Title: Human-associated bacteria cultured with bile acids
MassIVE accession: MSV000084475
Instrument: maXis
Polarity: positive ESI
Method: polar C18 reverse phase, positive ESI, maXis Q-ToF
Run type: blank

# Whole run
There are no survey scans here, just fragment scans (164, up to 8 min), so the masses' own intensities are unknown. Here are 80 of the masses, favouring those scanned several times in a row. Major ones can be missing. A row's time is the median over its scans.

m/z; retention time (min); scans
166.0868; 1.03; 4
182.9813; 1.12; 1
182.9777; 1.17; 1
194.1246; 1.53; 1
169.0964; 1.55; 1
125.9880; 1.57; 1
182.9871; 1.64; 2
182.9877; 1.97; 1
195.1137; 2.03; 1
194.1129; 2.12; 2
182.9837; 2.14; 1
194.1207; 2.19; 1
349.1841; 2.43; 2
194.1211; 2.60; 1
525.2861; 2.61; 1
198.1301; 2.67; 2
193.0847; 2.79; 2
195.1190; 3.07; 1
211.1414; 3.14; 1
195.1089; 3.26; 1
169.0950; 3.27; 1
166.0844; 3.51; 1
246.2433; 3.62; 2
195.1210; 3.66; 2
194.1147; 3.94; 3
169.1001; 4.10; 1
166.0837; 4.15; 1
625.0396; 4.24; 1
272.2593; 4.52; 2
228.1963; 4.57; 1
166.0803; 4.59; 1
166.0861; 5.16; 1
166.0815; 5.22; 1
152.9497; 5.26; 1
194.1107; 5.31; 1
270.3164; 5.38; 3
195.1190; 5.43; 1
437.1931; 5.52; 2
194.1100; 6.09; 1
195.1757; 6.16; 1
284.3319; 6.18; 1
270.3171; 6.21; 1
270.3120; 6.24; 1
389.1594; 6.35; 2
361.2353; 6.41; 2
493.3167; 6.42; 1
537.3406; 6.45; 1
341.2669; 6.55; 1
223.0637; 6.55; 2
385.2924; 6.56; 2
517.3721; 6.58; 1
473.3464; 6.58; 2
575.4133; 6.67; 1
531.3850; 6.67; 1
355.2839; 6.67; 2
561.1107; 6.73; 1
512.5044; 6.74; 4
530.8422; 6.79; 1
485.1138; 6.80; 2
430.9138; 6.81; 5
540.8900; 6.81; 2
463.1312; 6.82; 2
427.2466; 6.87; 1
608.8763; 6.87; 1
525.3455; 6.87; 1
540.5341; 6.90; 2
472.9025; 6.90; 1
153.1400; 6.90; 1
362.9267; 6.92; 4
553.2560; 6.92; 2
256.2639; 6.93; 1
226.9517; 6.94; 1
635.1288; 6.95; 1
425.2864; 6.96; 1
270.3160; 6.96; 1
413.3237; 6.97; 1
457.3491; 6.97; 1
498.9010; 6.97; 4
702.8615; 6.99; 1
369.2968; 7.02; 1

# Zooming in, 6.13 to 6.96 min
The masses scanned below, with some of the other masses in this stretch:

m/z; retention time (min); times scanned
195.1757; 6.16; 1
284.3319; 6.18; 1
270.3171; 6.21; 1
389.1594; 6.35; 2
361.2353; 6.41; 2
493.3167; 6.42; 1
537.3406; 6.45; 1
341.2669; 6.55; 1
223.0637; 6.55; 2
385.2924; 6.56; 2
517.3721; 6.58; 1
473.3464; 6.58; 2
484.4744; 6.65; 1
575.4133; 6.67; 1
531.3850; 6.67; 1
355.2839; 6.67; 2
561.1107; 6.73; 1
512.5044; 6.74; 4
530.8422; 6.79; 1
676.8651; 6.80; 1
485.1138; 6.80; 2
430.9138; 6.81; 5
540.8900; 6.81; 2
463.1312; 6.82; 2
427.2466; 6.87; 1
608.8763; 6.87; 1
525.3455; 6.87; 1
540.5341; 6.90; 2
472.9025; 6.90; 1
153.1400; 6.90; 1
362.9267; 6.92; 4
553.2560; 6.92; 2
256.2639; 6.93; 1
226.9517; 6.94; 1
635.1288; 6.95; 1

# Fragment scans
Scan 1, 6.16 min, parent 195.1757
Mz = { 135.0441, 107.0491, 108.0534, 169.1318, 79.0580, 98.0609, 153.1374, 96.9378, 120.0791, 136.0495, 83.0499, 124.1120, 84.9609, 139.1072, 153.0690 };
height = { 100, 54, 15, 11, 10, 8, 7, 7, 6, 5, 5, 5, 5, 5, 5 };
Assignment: Best ion formula, uncertain: C13H23O+. This scan alone may not settle the call. Much of the strong signal is not assigned to this ion.

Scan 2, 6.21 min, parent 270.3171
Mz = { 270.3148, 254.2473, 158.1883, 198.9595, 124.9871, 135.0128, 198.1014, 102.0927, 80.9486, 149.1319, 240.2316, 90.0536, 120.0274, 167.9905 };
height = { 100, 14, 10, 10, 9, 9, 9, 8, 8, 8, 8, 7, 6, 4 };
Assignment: Ion formula C18H40N+; adduct and structure open. This scan alone may not settle the call.

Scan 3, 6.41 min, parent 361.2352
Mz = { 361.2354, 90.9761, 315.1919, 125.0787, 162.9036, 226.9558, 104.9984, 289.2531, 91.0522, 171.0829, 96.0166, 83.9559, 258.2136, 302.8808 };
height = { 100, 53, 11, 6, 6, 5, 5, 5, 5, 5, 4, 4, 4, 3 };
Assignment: Best ion formula, uncertain: C20H34NaO4+. This scan alone may not settle the call.

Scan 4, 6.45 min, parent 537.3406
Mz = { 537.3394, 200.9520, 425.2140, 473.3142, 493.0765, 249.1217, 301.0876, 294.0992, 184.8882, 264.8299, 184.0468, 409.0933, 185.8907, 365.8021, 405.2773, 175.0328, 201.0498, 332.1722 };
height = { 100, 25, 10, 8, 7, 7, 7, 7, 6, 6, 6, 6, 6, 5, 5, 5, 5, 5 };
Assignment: Best ion formula, uncertain: C28H50NaO8+. This scan alone may not settle the call.

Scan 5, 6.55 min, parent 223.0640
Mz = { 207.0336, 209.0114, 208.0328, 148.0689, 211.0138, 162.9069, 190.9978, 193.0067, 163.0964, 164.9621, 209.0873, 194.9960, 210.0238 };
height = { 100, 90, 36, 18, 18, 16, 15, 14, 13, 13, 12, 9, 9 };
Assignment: Likely siloxane background ion.

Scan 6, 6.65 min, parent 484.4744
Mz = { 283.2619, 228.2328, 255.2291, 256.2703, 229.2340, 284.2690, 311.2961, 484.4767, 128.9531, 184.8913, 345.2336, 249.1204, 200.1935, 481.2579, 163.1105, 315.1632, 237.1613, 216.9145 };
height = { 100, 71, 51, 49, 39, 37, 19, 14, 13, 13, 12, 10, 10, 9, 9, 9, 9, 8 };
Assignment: Best ion formula, uncertain: C30H62NO3+. This scan alone may not settle the call.

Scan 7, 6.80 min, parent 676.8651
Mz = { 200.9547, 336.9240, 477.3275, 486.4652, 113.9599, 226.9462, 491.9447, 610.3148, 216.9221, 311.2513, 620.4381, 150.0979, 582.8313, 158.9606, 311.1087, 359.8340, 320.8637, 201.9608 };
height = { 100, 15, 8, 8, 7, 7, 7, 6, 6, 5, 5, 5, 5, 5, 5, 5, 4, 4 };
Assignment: Likely inorganic or metal-containing ion.

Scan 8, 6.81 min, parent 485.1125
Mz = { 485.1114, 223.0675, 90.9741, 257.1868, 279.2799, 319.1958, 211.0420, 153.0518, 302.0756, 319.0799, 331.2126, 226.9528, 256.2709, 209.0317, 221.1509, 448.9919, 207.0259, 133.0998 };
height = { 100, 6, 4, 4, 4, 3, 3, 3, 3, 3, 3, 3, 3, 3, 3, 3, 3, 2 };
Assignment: Best ion formula, uncertain: C23H21F3N2NaO3S+. This ion alone may not settle the call.

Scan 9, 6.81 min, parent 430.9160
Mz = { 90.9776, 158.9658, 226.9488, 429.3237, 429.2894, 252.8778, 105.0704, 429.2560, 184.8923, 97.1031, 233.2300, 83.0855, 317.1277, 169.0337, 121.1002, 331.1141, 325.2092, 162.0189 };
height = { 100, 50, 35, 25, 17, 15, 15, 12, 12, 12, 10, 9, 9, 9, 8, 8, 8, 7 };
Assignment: Likely salt cluster ion. This scan alone may not settle the call.

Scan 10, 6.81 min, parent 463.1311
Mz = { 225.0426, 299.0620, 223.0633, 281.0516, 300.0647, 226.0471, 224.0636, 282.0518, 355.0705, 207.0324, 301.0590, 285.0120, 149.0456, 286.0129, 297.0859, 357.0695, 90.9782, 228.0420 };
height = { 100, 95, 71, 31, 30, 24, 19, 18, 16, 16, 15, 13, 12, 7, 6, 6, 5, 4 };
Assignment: No formula scored well. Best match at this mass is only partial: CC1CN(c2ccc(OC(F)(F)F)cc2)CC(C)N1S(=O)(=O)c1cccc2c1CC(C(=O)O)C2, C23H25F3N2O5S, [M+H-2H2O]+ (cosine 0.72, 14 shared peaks).

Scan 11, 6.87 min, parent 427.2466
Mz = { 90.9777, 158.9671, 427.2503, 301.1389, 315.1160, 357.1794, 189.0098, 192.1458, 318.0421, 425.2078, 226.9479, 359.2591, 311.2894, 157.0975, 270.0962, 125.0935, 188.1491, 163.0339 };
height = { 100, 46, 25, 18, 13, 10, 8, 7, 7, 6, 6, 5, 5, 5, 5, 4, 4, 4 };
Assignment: Best ion formula, uncertain: C24H36NaO5+. This scan alone may not settle the call.

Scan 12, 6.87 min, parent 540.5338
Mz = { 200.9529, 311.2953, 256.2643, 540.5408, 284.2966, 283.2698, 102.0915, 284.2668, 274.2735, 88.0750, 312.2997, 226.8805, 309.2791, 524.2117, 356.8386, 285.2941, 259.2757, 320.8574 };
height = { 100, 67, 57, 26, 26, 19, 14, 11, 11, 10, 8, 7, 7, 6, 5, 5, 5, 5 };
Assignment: Best ion formula, uncertain: C34H70NO3+. This scan alone may not settle the call.

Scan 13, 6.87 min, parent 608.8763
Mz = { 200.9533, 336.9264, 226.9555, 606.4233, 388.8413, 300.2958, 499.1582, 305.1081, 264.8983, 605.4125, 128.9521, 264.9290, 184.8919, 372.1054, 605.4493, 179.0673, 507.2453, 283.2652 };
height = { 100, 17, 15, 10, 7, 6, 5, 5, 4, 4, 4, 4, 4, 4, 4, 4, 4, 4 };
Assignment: Likely inorganic or metal-containing ion. This scan alone may not settle the call.

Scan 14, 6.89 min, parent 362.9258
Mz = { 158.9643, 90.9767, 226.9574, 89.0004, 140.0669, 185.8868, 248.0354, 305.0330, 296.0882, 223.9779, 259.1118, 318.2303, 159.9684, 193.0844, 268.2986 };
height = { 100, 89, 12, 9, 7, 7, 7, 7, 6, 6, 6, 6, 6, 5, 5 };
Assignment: Likely salt cluster ion.

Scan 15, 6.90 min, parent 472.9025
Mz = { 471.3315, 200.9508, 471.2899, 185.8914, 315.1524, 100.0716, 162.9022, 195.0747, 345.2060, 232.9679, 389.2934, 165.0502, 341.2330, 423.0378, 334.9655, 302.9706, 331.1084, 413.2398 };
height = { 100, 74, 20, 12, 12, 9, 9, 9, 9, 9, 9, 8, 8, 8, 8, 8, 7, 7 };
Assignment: Likely inorganic or metal-containing ion. This scan alone may not settle the call.

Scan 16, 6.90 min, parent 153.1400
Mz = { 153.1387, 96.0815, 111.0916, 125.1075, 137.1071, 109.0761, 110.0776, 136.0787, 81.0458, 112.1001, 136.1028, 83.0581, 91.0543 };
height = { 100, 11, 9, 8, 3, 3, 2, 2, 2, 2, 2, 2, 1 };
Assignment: Neutral losses: C2H4 to 125.1075. By mass alone: 137.1071 C8H13N2+, 125.1075 C7H13N2+, 111.0916 C6H11N2+, 109.0761 C6H9N2+, 96.0815 C6H10N+. No formula scored well. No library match.

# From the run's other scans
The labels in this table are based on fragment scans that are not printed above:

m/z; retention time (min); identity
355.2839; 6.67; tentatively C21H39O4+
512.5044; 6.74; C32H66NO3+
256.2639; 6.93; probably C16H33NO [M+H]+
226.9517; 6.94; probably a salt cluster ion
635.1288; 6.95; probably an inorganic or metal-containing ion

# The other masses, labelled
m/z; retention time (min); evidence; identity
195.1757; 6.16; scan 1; tentatively C13H23O+ (the spectrum may be mixed)
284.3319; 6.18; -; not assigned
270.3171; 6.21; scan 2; probably C18H40N+
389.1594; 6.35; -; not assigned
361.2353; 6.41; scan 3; tentatively C20H34NaO4+
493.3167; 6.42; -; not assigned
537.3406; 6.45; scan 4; tentatively C28H50NaO8+
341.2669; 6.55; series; probably an ethoxylated polymer, one of a series 44.026 Da apart in neutral mass
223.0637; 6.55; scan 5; probably a siloxane background ion
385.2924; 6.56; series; probably an ethoxylated polymer, one of a series 44.026 Da apart in neutral mass
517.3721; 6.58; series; probably an ethoxylated polymer, one of a series 44.026 Da apart in neutral mass
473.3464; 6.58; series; probably an ethoxylated polymer, one of a series 44.026 Da apart in neutral mass
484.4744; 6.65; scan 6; tentatively C30H62NO3+
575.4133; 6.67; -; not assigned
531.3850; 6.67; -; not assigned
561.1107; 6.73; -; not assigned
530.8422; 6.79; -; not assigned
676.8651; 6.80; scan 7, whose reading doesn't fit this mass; not assigned
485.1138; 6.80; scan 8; tentatively C23H21F3N2NaO3S+
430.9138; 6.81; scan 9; probably a salt cluster ion
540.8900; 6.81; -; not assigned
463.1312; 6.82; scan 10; not assigned
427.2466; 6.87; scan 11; tentatively C24H36NaO5+
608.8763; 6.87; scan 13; probably an inorganic or metal-containing ion
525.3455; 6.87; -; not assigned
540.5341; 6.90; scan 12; tentatively C34H70NO3+
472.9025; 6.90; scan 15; probably an inorganic or metal-containing ion
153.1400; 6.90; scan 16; not assigned
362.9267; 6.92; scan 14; probably a salt cluster ion
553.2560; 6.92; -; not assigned